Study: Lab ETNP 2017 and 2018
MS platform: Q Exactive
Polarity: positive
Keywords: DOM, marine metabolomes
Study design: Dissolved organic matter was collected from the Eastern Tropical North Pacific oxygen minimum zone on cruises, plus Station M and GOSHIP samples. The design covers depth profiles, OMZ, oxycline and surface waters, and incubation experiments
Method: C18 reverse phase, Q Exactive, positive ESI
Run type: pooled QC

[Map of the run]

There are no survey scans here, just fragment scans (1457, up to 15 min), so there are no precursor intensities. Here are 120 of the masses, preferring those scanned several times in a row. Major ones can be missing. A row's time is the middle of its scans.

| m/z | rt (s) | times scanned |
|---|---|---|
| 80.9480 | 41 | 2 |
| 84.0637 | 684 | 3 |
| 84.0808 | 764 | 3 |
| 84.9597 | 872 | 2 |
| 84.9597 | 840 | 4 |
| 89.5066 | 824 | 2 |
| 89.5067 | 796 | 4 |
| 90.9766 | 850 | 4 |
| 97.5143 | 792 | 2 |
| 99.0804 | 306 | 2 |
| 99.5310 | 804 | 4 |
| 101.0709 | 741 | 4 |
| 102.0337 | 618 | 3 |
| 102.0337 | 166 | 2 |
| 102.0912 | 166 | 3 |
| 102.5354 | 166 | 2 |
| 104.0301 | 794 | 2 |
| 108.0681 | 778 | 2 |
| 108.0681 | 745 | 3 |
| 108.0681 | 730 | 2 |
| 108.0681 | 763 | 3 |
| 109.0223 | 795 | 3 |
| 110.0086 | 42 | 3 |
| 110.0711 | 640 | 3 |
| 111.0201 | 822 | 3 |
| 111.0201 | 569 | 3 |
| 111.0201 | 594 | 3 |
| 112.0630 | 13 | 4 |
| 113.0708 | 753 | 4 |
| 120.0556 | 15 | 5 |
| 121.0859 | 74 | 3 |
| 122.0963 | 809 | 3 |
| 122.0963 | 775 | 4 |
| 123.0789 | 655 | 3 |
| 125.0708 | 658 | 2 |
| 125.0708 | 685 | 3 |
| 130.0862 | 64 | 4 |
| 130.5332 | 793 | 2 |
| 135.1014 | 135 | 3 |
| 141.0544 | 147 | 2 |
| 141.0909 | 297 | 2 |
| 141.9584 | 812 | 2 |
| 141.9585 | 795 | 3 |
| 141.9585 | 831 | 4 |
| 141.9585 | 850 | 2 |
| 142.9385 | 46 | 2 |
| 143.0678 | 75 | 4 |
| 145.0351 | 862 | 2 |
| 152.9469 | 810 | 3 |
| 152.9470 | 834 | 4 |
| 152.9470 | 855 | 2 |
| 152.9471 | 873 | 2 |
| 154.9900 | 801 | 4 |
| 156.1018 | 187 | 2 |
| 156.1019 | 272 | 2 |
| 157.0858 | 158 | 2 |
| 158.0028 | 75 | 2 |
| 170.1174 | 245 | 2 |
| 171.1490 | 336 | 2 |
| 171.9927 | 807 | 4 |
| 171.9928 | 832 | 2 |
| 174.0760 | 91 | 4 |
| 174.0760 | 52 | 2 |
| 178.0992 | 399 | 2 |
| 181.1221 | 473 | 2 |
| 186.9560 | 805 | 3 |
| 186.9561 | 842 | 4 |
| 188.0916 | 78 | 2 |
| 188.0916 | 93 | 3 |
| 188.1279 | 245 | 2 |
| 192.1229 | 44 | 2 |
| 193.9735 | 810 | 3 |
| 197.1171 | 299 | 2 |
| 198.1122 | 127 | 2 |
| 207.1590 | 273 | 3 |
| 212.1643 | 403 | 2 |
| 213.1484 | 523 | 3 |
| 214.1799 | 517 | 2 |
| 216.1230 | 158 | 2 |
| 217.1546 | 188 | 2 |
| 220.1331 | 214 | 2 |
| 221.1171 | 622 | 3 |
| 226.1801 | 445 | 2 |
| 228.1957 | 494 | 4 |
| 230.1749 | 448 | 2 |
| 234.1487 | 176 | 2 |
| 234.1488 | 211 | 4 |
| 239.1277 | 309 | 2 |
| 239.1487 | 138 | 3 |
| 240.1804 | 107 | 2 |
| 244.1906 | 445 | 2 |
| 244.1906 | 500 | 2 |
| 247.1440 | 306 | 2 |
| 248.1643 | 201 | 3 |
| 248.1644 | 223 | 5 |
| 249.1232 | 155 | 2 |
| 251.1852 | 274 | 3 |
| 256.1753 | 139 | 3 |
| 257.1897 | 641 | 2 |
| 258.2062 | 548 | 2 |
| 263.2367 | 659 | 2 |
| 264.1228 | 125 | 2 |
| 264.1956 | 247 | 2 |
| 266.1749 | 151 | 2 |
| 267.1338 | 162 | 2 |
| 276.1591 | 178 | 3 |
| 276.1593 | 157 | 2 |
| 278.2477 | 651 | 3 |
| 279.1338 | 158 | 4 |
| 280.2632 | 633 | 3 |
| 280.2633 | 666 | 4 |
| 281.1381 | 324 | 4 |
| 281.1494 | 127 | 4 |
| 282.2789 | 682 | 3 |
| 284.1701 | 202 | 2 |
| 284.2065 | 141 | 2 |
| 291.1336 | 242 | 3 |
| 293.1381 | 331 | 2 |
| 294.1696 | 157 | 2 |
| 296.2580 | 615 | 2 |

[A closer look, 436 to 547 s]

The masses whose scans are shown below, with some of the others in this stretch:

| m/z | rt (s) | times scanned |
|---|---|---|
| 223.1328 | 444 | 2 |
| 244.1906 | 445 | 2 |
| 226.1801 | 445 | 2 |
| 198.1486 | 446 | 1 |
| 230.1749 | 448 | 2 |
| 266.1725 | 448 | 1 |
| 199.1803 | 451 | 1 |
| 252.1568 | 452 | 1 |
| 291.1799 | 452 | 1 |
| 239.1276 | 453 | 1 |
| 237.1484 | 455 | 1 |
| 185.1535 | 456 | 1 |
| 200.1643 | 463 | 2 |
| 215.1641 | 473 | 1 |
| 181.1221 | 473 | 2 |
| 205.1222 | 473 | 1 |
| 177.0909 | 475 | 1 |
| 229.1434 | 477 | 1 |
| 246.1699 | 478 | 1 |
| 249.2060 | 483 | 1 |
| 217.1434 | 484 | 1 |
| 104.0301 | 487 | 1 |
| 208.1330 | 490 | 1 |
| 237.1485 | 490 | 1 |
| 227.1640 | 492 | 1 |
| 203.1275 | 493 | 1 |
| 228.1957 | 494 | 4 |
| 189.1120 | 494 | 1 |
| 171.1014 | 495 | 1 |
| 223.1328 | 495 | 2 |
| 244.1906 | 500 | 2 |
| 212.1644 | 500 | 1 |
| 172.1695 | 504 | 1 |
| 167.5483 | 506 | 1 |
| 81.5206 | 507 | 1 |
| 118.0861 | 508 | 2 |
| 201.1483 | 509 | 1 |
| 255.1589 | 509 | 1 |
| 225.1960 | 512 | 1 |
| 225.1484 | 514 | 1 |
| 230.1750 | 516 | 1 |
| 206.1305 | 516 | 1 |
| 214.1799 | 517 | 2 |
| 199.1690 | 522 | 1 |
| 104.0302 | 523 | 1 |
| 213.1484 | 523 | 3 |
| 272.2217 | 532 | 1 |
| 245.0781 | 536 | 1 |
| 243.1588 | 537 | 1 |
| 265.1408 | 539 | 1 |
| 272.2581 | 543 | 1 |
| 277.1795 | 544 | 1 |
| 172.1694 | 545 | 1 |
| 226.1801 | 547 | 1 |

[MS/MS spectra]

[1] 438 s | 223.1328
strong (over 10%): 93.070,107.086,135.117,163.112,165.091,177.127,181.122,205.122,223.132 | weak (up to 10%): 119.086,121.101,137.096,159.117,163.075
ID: Ion C13H19O3+, likely [M+H]+ of C13H18O3; structure open. Confidence 0.80.
Annotated peaks: m/z 223.132 precursor; m/z 205.122 C13H17O2+ loss of H2O; m/z 181.122 C11H17O2+ loss of C2H2O; m/z 177.127 C12H17O+ loss of CH2O2; m/z 165.091 C10H13O2+ loss of C3H6O; m/z 163.112 C11H15O+ loss of C2H4O2; m/z 163.075 C10H11O2+ loss of C3H8O; m/z 159.117 C12H15+ loss of CH2O2 + H2O; m/z 137.096 C9H13O+ loss of C4H6O2; m/z 135.117 C10H15+ loss of C3H4O3; m/z 121.101 C9H13+; m/z 119.086 C9H11+; m/z 107.086 C8H11+; m/z 93.070 C7H9+

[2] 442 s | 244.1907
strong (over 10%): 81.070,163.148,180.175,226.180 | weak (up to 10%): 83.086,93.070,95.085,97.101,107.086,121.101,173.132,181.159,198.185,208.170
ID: Ion C13H26NO3+, likely [M+H]+ of C13H25NO3; structure open. Confidence 0.99.
Chance of each structure for C13H25NO3 [M+H]+: 13-amino-13-oxotridecanoic acid, NC(=O)CCCCCCCCCCCC(=O)O (in silico): 0.21; not listed: 0.79
Annotated peaks: m/z 226.180 C13H24NO2+ loss of H2O; m/z 208.170 C13H22NO+ loss of 2 H2O; m/z 198.185 C12H24NO+ loss of CH2O2; m/z 181.159 C12H21O+ loss of CH5NO2; m/z 180.175 C12H22N+ loss of CH2O2 + H2O; m/z 173.132 C13H17+; m/z 163.148 C12H19+; m/z 121.101 C9H13+; m/z 107.086 C8H11+; m/z 97.101 C7H13+; m/z 95.085 C7H11+; m/z 93.070 C7H9+; m/z 83.086 C6H11+; m/z 81.070 C6H9+

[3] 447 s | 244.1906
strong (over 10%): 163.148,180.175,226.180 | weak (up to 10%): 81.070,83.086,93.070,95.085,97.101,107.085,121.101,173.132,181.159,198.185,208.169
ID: Ion C13H26NO3+, likely [M+H]+ of C13H25NO3; structure open. Confidence 0.99. Likely class: Fatty Acyls.
Chance of each structure for C13H25NO3 [M+H]+: 13-amino-13-oxotridecanoic acid, NC(=O)CCCCCCCCCCCC(=O)O (in silico): 0.21; not listed: 0.79
Annotated peaks: m/z 226.180 C13H24NO2+ loss of H2O; m/z 208.169 C13H22NO+ loss of 2 H2O; m/z 198.185 C12H24NO+ loss of CH2O2; m/z 181.159 C12H21O+ loss of CH5NO2; m/z 180.175 C12H22N+ loss of CH2O2 + H2O; m/z 173.132 C13H17+; m/z 163.148 C12H19+; m/z 121.101 C9H13+; m/z 107.085 C8H11+; m/z 97.101 C7H13+; m/z 95.085 C7H11+; m/z 83.086 C6H11+; m/z 81.070 C6H9+

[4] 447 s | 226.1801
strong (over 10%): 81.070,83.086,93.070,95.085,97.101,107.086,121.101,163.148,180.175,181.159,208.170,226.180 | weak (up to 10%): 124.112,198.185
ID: Appears at about the same time as scan 2, and together they fit one molecule, C13H25NO3, as [M+H]+ there and [M+H-H2O]+ here. That would make the ion C13H24NO2+.
Annotated peaks: m/z 226.180 precursor; m/z 208.170 C13H22NO+ loss of H2O; m/z 181.159 C12H21O+ loss of CH3NO; m/z 180.175 C12H22N+ loss of CH2O2; m/z 163.148 C12H19+ loss of CH5NO2; m/z 124.112 C8H14N+; m/z 121.101 C9H13+; m/z 107.086 C8H11+; m/z 97.101 C7H13+; m/z 95.085 C7H11+; m/z 93.070 C7H9+; m/z 83.086 C6H11+; m/z 81.070 C6H9+

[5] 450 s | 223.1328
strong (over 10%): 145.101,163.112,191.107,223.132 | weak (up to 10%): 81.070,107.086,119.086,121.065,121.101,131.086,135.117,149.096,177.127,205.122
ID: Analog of 2,6-Dimethoxy-4-methylphenol (COc1cc(C)cc(OC)c1O); mass difference +54.0470, +C4H6. So [M+H]+ of C13H18O3. The scaffold is a hypothesis.
Annotated peaks: m/z 223.132 precursor; m/z 191.107 C12H15O2+ loss of CH4O; m/z 163.112 C11H15O+ loss of C2H4O2; m/z 149.096 C10H13O+ loss of C3H6O2; m/z 145.101 C11H13+ loss of C2H6O3; m/z 135.117 C10H15+ loss of C3H4O3; m/z 121.101 C9H13+; m/z 119.086 C9H11+; m/z 81.070 C6H9+

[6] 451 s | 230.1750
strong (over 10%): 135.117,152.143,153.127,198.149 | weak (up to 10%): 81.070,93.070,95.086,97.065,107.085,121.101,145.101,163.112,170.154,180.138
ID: Ion C12H24NO3+, likely [M+H]+ of C12H23NO3; structure open. Confidence 1.00. Likely class: Fatty Acyls.
Annotated peaks: m/z 198.149 C11H20NO2+ loss of CH4O; m/z 180.138 C11H18NO+; m/z 170.154 C10H20NO+ loss of C2H4O2; m/z 163.112 C11H15O+; m/z 153.127 C10H17O+ loss of C2H7NO2; m/z 152.143 C10H18N+ loss of C2H6O3; m/z 135.117 C10H15+; m/z 107.085 C8H11+; m/z 97.065 C6H9O+; m/z 93.070 C7H9+; m/z 81.070 C6H9+

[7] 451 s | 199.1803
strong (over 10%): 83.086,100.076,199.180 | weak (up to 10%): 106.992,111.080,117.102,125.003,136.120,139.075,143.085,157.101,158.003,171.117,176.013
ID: Ion C11H23N2O+, likely [M+H]+ of C11H22N2O; structure open. Confidence 0.96.
Annotated peaks: m/z 199.180 precursor; m/z 117.102 C5H13N2O+ loss of C6H10; m/z 100.076 C5H10NO+ loss of C6H13N; m/z 83.086 C6H11+

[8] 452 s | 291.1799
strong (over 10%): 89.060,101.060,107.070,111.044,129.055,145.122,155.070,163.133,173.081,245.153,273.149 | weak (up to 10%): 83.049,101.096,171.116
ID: Ion C14H27O6+, likely [M+H]+ of C14H26O6; structure open. Confidence 0.94.
Chance of each structure for C14H26O6 [M+H]+: 6-[2-(2-butoxyethoxy)ethoxy]-6-oxohexanoic acid, CCCCOCCOCCOC(=O)CCCCC(=O)O: 0.46; not listed: 0.54
Annotated peaks: m/z 173.081 C8H13O4+; m/z 171.116 C13H15+; m/z 163.133 C8H19O3+; m/z 155.070 C8H11O3+; m/z 145.122 C8H17O2+; m/z 129.055 C6H9O3+; m/z 111.044 C6H7O2+; m/z 107.070 C4H11O3+; m/z 101.096 C6H13O+; m/z 101.060 C5H9O2+; m/z 89.060 C4H9O2+; m/z 83.049 C5H7O+

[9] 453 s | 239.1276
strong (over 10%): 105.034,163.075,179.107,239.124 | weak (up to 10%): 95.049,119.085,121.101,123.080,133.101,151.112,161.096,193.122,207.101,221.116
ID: Ion C13H19O4+, likely [M+H]+ of C13H18O4; structure open. Confidence 0.95.
Annotated peaks: m/z 207.101 C12H15O3+ loss of CH4O; m/z 193.122 C12H17O2+ loss of CH2O2; m/z 179.107 C11H15O2+ loss of C2H4O2; m/z 163.075 C10H11O2+ loss of C3H8O2; m/z 161.096 C11H13O+ loss of C2H6O3; m/z 151.112 C10H15O+ loss of C3H4O3; m/z 133.101 C10H13+; m/z 123.080 C8H11O+; m/z 121.101 C9H13+; m/z 119.085 C9H11+; m/z 105.034 C7H5O+; m/z 95.049 C6H7O+

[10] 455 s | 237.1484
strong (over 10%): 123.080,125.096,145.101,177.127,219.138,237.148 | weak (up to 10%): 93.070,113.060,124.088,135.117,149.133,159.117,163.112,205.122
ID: Ion C14H21O3+, likely [M+H]+ of C14H20O3; structure open. Confidence 0.98.
Annotated peaks: m/z 237.148 precursor; m/z 219.138 C14H19O2+ loss of H2O; m/z 205.122 C13H17O2+ loss of CH4O; m/z 177.127 C12H17O+ loss of C2H4O2; m/z 163.112 C11H15O+ loss of C3H6O2; m/z 159.117 C12H15+ loss of C2H6O3; m/z 149.133 C11H17+ loss of C3H4O3; m/z 145.101 C11H13+ loss of C3H8O3; m/z 135.117 C10H15+; m/z 125.096 C8H13O+; m/z 123.080 C8H11O+; m/z 113.060 C6H9O2+; m/z 93.070 C7H9+

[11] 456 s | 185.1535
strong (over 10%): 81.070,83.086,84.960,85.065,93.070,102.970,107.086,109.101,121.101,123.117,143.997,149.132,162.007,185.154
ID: Ion C11H21O2+, likely [M+H]+ of C11H20O2; structure open. Confidence 0.90.
Annotated peaks: m/z 185.154 precursor; m/z 149.132 C11H17+ loss of 2 H2O; m/z 123.117 C9H15+ loss of C2H6O2; m/z 121.101 C9H13+; m/z 109.101 C8H13+ loss of C3H8O2; m/z 107.086 C8H11+; m/z 93.070 C7H9+; m/z 85.065 C5H9O+; m/z 83.086 C6H11+; m/z 81.070 C6H9+

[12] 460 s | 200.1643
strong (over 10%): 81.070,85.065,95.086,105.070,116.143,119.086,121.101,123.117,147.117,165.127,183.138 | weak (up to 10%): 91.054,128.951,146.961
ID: The ion is C11H22NO2+. Confidence 0.96.
Annotated peaks: m/z 183.138 C11H19O2+ loss of NH3; m/z 165.127 C11H17O+ loss of H2O + NH3; m/z 147.117 C11H15+ loss of 2 H2O + NH3; m/z 123.117 C9H15+ loss of C2H7NO2; m/z 121.101 C9H13+; m/z 119.086 C9H11+; m/z 116.143 C7H18N+ loss of C4H4O2; m/z 105.070 C8H9+; m/z 95.086 C7H11+; m/z 91.054 C7H7+; m/z 85.065 C5H9O+; m/z 81.070 C6H9+

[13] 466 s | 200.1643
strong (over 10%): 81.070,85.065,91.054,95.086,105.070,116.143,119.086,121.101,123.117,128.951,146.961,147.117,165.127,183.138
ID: The ion is C11H22NO2+. Confidence 0.96.
Annotated peaks: m/z 183.138 C11H19O2+ loss of NH3; m/z 165.127 C11H17O+ loss of H2O + NH3; m/z 147.117 C11H15+ loss of 2 H2O + NH3; m/z 123.117 C9H15+ loss of C2H7NO2; m/z 121.101 C9H13+; m/z 119.086 C9H11+; m/z 116.143 C7H18N+ loss of C4H4O2; m/z 105.070 C8H9+; m/z 95.086 C7H11+; m/z 91.054 C7H7+; m/z 85.065 C5H9O+; m/z 81.070 C6H9+

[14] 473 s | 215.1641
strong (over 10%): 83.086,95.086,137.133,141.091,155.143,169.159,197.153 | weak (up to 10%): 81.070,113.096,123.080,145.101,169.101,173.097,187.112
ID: Ion C12H23O3+, likely [M+H]+ of C12H22O3; structure open. Confidence 0.94.
Annotated peaks: m/z 197.153 C12H21O2+ loss of H2O; m/z 169.159 C11H21O+ loss of CH2O2; m/z 155.143 C10H19O+ loss of C2H4O2; m/z 145.101 C11H13+; m/z 141.091 C8H13O2+ loss of C4H10O; m/z 137.133 C10H17+ loss of C2H6O3; m/z 113.096 C7H13O+; m/z 95.086 C7H11+; m/z 83.086 C6H11+; m/z 81.070 C6H9+

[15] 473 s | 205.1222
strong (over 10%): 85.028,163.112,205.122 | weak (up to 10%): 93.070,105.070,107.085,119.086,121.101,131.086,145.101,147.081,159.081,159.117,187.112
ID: The ion is C13H17O2+. Confidence 1.00.
Annotated peaks: m/z 205.122 precursor; m/z 187.112 C13H15O+ loss of H2O; m/z 163.112 C11H15O+ loss of C2H2O; m/z 159.117 C12H15+ loss of CH2O2; m/z 159.081 C11H11O+ loss of C2H6O; m/z 147.081 C10H11O+ loss of C3H6O; m/z 145.101 C11H13+ loss of C2H4O2; m/z 131.086 C10H11+ loss of C3H6O2; m/z 121.101 C9H13+ loss of C4H4O2; m/z 119.086 C9H11+ loss of C4H6O2; m/z 107.085 C8H11+ loss of C5H6O2; m/z 105.070 C8H9+; m/z 93.070 C7H9+; m/z 85.028 C4H5O2+

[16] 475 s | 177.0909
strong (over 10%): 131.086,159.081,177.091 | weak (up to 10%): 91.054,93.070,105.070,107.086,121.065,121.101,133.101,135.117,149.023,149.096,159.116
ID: Ion C11H13O2+, likely [M+H]+ of C11H12O2; structure open. Confidence 0.77.
Annotated peaks: m/z 177.091 precursor; m/z 159.081 C11H11O+ loss of H2O; m/z 131.086 C10H11+ loss of CH2O2

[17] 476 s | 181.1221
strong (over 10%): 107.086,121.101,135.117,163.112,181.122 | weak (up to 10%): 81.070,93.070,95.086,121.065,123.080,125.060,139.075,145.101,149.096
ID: Level 2: Dihydroactinidiolide | C11H16O2 | [M+H]+ | CC1(C)CCCC2(C)OC(=O)C=C12.
Annotated peaks: m/z 181.122 precursor; m/z 163.112 C11H15O+ loss of H2O; m/z 145.101 C11H13+ loss of 2 H2O; m/z 139.075 C8H11O2+ loss of C3H6; m/z 135.117 C10H15+ loss of CH2O2; m/z 125.060 C7H9O2+ loss of C4H8; m/z 123.080 C8H11O+ loss of C3H6O; m/z 121.101 C9H13+ loss of C2H4O2; m/z 121.065 C8H9O+ loss of C3H8O; m/z 107.086 C8H11+ loss of C3H6O2; m/z 95.086 C7H11+ loss of C4H6O2; m/z 93.070 C7H9+ loss of C4H8O2; m/z 81.070 C6H9+

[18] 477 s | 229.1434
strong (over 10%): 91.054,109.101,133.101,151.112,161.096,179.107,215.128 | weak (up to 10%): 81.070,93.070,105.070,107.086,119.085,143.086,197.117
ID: Ion C12H21O4+, likely [M+H]+ of C12H20O4; structure open. Confidence 0.99.
Annotated peaks: m/z 215.128 C11H19O4+ loss of CH2; m/z 197.117 C11H17O3+ loss of CH4O; m/z 179.107 C11H15O2+; m/z 161.096 C11H13O+; m/z 151.112 C10H15O+ loss of C2H6O3; m/z 143.086 C11H11+; m/z 133.101 C10H13+; m/z 119.085 C9H11+; m/z 109.101 C8H13+; m/z 107.086 C8H11+; m/z 105.070 C8H9+; m/z 93.070 C7H9+; m/z 91.054 C7H7+; m/z 81.070 C6H9+

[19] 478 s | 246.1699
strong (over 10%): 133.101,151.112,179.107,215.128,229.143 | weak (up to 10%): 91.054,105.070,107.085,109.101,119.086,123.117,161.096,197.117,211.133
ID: Elutes with scan 18, and together they fit one molecule, C12H20O4, as [M+H]+ there and [M+NH4]+ here. So this ion is probably C12H24NO4+.
Annotated peaks: m/z 229.143 C12H21O4+ loss of NH3; m/z 215.128 C11H19O4+ loss of CH5N; m/z 197.117 C11H17O3+; m/z 179.107 C11H15O2+; m/z 161.096 C11H13O+; m/z 151.112 C10H15O+; m/z 133.101 C10H13+; m/z 109.101 C8H13+; m/z 91.054 C7H7+

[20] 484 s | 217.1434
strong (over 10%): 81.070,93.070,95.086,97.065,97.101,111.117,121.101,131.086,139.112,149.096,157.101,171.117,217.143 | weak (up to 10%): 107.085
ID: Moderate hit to 10-Methoxy-10-oxodecanoic acid, COC(=O)CCCCCCCCC(=O)O; C11H20O4 as [M+H]+. The formula is firmer than the structure.
Annotated peaks: m/z 217.143 precursor; m/z 149.096 C10H13O+; m/z 139.112 C9H15O+ loss of C2H6O3; m/z 131.086 C10H11+; m/z 121.101 C9H13+; m/z 111.117 C8H15+; m/z 107.085 C8H11+; m/z 97.101 C7H13+; m/z 97.065 C6H9O+; m/z 95.086 C7H11+; m/z 93.070 C7H9+; m/z 81.070 C6H9+

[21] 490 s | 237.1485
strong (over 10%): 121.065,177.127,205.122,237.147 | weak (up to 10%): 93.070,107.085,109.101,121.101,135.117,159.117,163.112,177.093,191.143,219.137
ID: Ion C14H21O3+, likely [M+H]+ of C14H20O3; structure open. Confidence 0.92.
Annotated peaks: m/z 237.147 precursor; m/z 219.137 C14H19O2+ loss of H2O; m/z 205.122 C13H17O2+ loss of CH4O; m/z 191.143 C13H19O+ loss of CH2O2; m/z 177.127 C12H17O+ loss of C2H4O2; m/z 163.112 C11H15O+ loss of C3H6O2; m/z 159.117 C12H15+ loss of C2H6O3; m/z 135.117 C10H15+; m/z 121.101 C9H13+; m/z 121.065 C8H9O+; m/z 109.101 C8H13+; m/z 107.085 C8H11+; m/z 93.070 C7H9+

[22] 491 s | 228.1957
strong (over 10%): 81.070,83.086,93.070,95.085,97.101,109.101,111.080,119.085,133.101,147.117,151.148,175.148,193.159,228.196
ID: The ion is C13H26NO2+. Confidence 1.00.
Annotated peaks: m/z 228.196 precursor; m/z 193.159 C13H21O+ loss of H2O + NH3; m/z 175.148 C13H19+ loss of 2 H2O + NH3; m/z 151.148 C11H19+ loss of C2H7NO2; m/z 147.117 C11H15+; m/z 133.101 C10H13+; m/z 119.085 C9H11+; m/z 111.080 C7H11O+; m/z 109.101 C8H13+; m/z 97.101 C7H13+; m/z 95.085 C7H11+; m/z 93.070 C7H9+; m/z 83.086 C6H11+; m/z 81.070 C6H9+

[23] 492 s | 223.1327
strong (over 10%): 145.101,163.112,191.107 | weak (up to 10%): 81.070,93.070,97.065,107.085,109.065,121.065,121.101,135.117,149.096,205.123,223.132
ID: The ion is C13H19O3+. Confidence 1.00.
Annotated peaks: m/z 223.132 precursor; m/z 191.107 C12H15O2+ loss of CH4O; m/z 163.112 C11H15O+ loss of C2H4O2; m/z 145.101 C11H13+ loss of C2H6O3; m/z 135.117 C10H15+ loss of C3H4O3; m/z 97.065 C6H9O+; m/z 81.070 C6H9+

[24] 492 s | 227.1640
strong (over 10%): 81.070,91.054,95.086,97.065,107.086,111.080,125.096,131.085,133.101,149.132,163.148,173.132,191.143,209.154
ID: The ion is C13H23O3+. Confidence 1.00.
Annotated peaks: m/z 209.154 C13H21O2+ loss of H2O; m/z 191.143 C13H19O+ loss of 2 H2O; m/z 173.132 C13H17+ loss of 3 H2O; m/z 163.148 C12H19+ loss of CH2O2 + H2O; m/z 149.132 C11H17+ loss of C2H6O3; m/z 133.101 C10H13+; m/z 131.085 C10H11+; m/z 125.096 C8H13O+; m/z 111.080 C7H11O+; m/z 107.086 C8H11+; m/z 97.065 C6H9O+; m/z 95.086 C7H11+; m/z 91.054 C7H7+; m/z 81.070 C6H9+

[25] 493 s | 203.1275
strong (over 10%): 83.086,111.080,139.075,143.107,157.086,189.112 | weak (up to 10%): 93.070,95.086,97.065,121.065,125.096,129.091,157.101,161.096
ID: Ion C10H19O4+, likely [M+H]+ of C10H18O4; structure open. Confidence 0.99.
Chance of each structure for C10H18O4 [M+H]+: 8-ethoxy-8-oxooctanoic acid, CCOC(=O)CCCCCCC(=O)O: 0.18; Dimethyl suberate, COC(=O)CCCCCCC(=O)OC: 0.13; Sebacic acid, O=C(O)CCCCCCCCC(=O)O: 0.09; COC(=O)CCCCCCCC(=O)O: 0.08; not listed: 0.52
Annotated peaks: m/z 189.112 C9H17O4+ loss of CH2; m/z 157.086 C8H13O3+ loss of C2H6O; m/z 143.107 C8H15O2+ loss of C2H4O2; m/z 139.075 C8H11O2+; m/z 129.091 C7H13O2+ loss of C3H6O2; m/z 121.065 C8H9O+; m/z 111.080 C7H11O+ loss of C3H8O3; m/z 93.070 C7H9+; m/z 83.086 C6H11+

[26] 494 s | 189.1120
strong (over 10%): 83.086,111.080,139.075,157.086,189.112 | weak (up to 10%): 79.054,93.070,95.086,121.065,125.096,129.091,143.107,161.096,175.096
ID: The ion is C9H17O4+. Confidence 1.00.
Annotated peaks: m/z 189.112 precursor; m/z 157.086 C8H13O3+ loss of CH4O; m/z 143.107 C8H15O2+ loss of CH2O2; m/z 139.075 C8H11O2+; m/z 129.091 C7H13O2+ loss of C2H4O2; m/z 111.080 C7H11O+ loss of C2H6O3; m/z 93.070 C7H9+; m/z 83.086 C6H11+

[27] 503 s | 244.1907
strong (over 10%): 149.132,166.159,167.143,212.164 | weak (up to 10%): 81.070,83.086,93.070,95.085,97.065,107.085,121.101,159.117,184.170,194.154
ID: Ion C13H26NO3+, likely [M+H]+ of C13H25NO3; structure open. Confidence 1.00.
Annotated peaks: m/z 212.164 C12H22NO2+ loss of CH4O; m/z 194.154 C12H20NO+; m/z 184.170 C11H22NO+ loss of C2H4O2; m/z 167.143 C11H19O+ loss of C2H7NO2; m/z 166.159 C11H20N+ loss of C2H6O3; m/z 159.117 C12H15+; m/z 149.132 C11H17+; m/z 121.101 C9H13+; m/z 107.085 C8H11+; m/z 97.065 C6H9O+; m/z 95.085 C7H11+; m/z 93.070 C7H9+; m/z 83.086 C6H11+; m/z 81.070 C6H9+

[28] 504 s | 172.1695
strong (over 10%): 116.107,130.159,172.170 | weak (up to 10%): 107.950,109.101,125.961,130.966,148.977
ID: Ion C10H22NO+, likely [M+H]+ of C10H21NO; structure open. Confidence 0.98.
Chance of each structure for C10H21NO [M+H]+: N,N-Dibutylacetamide, CCCCN(CCCC)C(C)=O: 0.17; not listed: 0.83
Annotated peaks: m/z 172.170 precursor; m/z 130.159 C8H20N+ loss of C2H2O; m/z 116.107 C6H14NO+ loss of C4H8; m/z 109.101 C8H13+

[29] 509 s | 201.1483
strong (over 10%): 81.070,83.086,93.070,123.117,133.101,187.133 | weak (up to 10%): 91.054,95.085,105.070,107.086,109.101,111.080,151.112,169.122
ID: The ion is C11H21O3+. Confidence 1.00.
Annotated peaks: m/z 187.133 C10H19O3+ loss of CH2; m/z 169.122 C10H17O2+ loss of CH4O; m/z 151.112 C10H15O+; m/z 133.101 C10H13+; m/z 123.117 C9H15+ loss of C2H6O3; m/z 111.080 C7H11O+ loss of C4H10O2; m/z 109.101 C8H13+ loss of C3H8O3; m/z 107.086 C8H11+; m/z 105.070 C8H9+; m/z 95.085 C7H11+; m/z 93.070 C7H9+; m/z 91.054 C7H7+; m/z 83.086 C6H11+; m/z 81.070 C6H9+

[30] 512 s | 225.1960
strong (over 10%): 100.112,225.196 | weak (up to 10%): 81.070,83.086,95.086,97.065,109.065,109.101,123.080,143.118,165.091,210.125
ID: Dicyclohexylurea, O=C(NC1CCCCC1)NC1CCCCC1; C13H24N2O, [M+H]+. No standard was run. Confidence 0.97.
Chance of each structure for C13H24N2O [M+H]+: Dicyclohexylurea, O=C(NC1CCCCC1)NC1CCCCC1: 0.97; not listed: 0.03
Annotated peaks: m/z 225.196 precursor; m/z 143.118 C7H15N2O+ (*NC(=O)NC1CCCCC1); m/z 109.065 C7H9O+; m/z 100.112 C6H14N+ (*NC1CCCCC1); m/z 83.086 C6H11+ (*C1CCCCC1)

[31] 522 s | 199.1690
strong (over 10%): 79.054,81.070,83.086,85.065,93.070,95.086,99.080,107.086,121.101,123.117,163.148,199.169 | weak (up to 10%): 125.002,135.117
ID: The ion is C12H23O2+. Confidence 1.00.
Annotated peaks: m/z 199.169 precursor; m/z 163.148 C12H19+ loss of 2 H2O; m/z 135.117 C10H15+; m/z 123.117 C9H15+ loss of C3H8O2; m/z 121.101 C9H13+; m/z 107.086 C8H11+; m/z 99.080 C6H11O+; m/z 95.086 C7H11+; m/z 93.070 C7H9+; m/z 85.065 C5H9O+; m/z 83.086 C6H11+; m/z 81.070 C6H9+; m/z 79.054 C6H7+

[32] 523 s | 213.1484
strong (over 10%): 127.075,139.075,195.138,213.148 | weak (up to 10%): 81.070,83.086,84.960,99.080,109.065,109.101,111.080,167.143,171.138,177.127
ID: The ion is C12H21O3+. Confidence 1.00.
Annotated peaks: m/z 213.148 precursor; m/z 195.138 C12H19O2+ loss of H2O; m/z 171.138 C10H19O2+ loss of C2H2O; m/z 139.075 C8H11O2+ loss of C4H10O; m/z 127.075 C7H11O2+ loss of C5H10O; m/z 109.065 C7H9O+; m/z 83.086 C6H11+

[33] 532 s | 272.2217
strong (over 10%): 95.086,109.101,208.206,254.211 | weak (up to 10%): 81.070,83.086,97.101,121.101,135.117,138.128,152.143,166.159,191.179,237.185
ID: Ion C15H30NO3+, likely [M+H]+ of C15H29NO3; structure open. Confidence 0.98.
Chance of each structure for C15H29NO3 [M+H]+: 15-amino-15-oxopentadecanoic acid, NC(=O)CCCCCCCCCCCCCC(=O)O (in silico): 0.16; not listed: 0.84
Annotated peaks: m/z 254.211 C15H28NO2+ loss of H2O; m/z 237.185 C15H25O2+ loss of H2O + NH3; m/z 208.206 C14H26N+ loss of CH2O2 + H2O; m/z 191.179 C14H23+; m/z 166.159 C11H20N+; m/z 152.143 C10H18N+; m/z 138.128 C9H16N+; m/z 135.117 C10H15+; m/z 121.101 C9H13+; m/z 109.101 C8H13+; m/z 97.101 C7H13+; m/z 95.086 C7H11+; m/z 83.086 C6H11+; m/z 81.070 C6H9+

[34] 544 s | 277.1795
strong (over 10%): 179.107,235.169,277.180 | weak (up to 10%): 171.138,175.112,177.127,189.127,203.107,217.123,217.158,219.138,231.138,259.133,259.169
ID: The ion is C17H25O3+. Confidence 0.99.
Annotated peaks: m/z 277.180 precursor; m/z 235.169 C15H23O2+ loss of C2H2O; m/z 231.138 C15H19O2+ loss of C2H6O; m/z 179.107 C11H15O2+ loss of C6H10O; m/z 171.138 C10H19O2+

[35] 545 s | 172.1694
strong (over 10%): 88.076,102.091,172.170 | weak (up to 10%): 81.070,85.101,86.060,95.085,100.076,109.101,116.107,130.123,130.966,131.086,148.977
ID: Ion C10H22NO+, likely [M+H]+ of C10H21NO; structure open. Confidence 0.98.
Chance of each structure for C10H21NO [M+H]+: Decanamide, CCCCCCCCCC(N)=O: 0.12; N,N-Dimethyloctanamide, CCCCCCCC(=O)N(C)C: 0.07; not listed: 0.81
Annotated peaks: m/z 172.170 precursor; m/z 116.107 C6H14NO+ loss of C4H8; m/z 109.101 C8H13+; m/z 102.091 C5H12NO+ loss of C5H10; m/z 88.076 C4H10NO+ loss of C6H12; m/z 85.101 C6H13+ loss of C4H9NO

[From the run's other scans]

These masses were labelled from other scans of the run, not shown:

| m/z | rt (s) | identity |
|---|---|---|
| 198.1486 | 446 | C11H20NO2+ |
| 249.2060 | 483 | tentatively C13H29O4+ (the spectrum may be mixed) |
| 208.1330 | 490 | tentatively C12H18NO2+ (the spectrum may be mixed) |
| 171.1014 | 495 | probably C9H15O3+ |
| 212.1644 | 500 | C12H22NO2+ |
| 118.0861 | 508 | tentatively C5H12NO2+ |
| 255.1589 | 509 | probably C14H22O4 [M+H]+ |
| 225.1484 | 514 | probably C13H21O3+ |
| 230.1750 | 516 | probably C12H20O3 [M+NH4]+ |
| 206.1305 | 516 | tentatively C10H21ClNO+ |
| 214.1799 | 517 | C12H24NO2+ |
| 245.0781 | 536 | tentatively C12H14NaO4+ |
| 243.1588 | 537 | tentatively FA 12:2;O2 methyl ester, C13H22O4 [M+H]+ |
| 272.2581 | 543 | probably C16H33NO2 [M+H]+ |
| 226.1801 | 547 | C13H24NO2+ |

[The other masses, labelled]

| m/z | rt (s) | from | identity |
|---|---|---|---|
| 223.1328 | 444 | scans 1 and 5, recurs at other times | probably C13H18O3 [M+H]+ (perhaps background, or a peak's tail) |
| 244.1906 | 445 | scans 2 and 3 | probably C13H25NO3 [M+H]+ |
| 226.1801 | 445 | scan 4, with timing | probably [M+H-H2O]+ of the molecule that gives 244.1906 (C13H25NO3) |
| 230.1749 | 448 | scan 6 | probably C12H23NO3 [M+H]+ |
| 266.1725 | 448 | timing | probably [M+Na]+ of the molecule that gives 244.1906 (C13H25NO3) |
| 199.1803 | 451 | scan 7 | probably C11H22N2O [M+H]+ |
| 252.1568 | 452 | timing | probably [M+Na]+ of the molecule that gives 230.1749 (C12H23NO3) |
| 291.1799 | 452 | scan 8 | probably C14H26O6 [M+H]+ |
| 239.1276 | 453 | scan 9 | probably C13H18O4 [M+H]+ |
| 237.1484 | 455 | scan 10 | probably C14H20O3 [M+H]+ |
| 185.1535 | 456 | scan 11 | probably C11H20O2 [M+H]+ |
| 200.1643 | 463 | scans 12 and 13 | C11H22NO2+ |
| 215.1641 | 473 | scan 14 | probably C12H22O3 [M+H]+ |
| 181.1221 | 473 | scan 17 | putatively Dihydroactinidiolide, C11H16O2 [M+H]+ |
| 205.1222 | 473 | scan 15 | C13H17O2+ |
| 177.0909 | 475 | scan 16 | probably C11H12O2 [M+H]+ |
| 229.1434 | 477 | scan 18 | probably C12H20O4 [M+H]+ |
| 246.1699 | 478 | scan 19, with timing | probably [M+NH4]+ of the molecule that gives 229.1434 (C12H20O4) |
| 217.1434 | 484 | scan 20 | tentatively 10-Methoxy-10-oxodecanoic acid or an isomer, C11H20O4 [M+H]+, usually a lab contaminant |
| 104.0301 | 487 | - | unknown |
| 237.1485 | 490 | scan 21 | probably C14H20O3 [M+H]+ |
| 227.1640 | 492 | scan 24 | C13H23O3+ |
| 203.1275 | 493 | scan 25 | probably C10H18O4 [M+H]+ |
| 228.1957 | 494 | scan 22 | C13H26NO2+ |
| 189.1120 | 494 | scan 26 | C9H17O4+ |
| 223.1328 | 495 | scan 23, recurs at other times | C13H19O3+ (perhaps background, or a peak's tail) |
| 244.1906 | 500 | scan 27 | probably C13H25NO3 [M+H]+ |
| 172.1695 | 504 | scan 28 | probably C10H21NO [M+H]+ |
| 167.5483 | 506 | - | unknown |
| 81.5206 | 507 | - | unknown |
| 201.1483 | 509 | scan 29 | C11H21O3+ |
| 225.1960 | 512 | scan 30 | Dicyclohexylurea, C13H24N2O [M+H]+, usually a lab contaminant |
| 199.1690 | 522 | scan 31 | C12H23O2+ |
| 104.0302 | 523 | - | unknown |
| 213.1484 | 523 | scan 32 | C12H21O3+ |
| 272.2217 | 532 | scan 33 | probably C15H29NO3 [M+H]+ |
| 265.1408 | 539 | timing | probably [M+Na]+ of the molecule that gives 243.1588 (tentatively FA 12:2;O2 methyl ester) |
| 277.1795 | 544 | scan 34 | C17H25O3+ |
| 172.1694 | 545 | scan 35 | probably C10H21NO [M+H]+ |

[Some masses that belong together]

- At 445 s, 3 masses probably come from one molecule, C13H25NO3: 244.1906 [M+H]+, 266.1725 [M+Na]+ and 226.1801 [M+H-H2O]+.
- At 448 s, 2 masses probably come from one molecule, C12H23NO3: 230.1749 [M+H]+ and 252.1568 [M+Na]+.
- At 477 s, 2 masses probably come from one molecule, C12H20O4: 229.1434 [M+H]+ and 246.1699 [M+NH4]+.
- At 537 s, 2 masses probably come from one molecule, tentatively FA 12:2;O2 methyl ester (C13H22O4): 243.1588 [M+H]+ and 265.1408 [M+Na]+.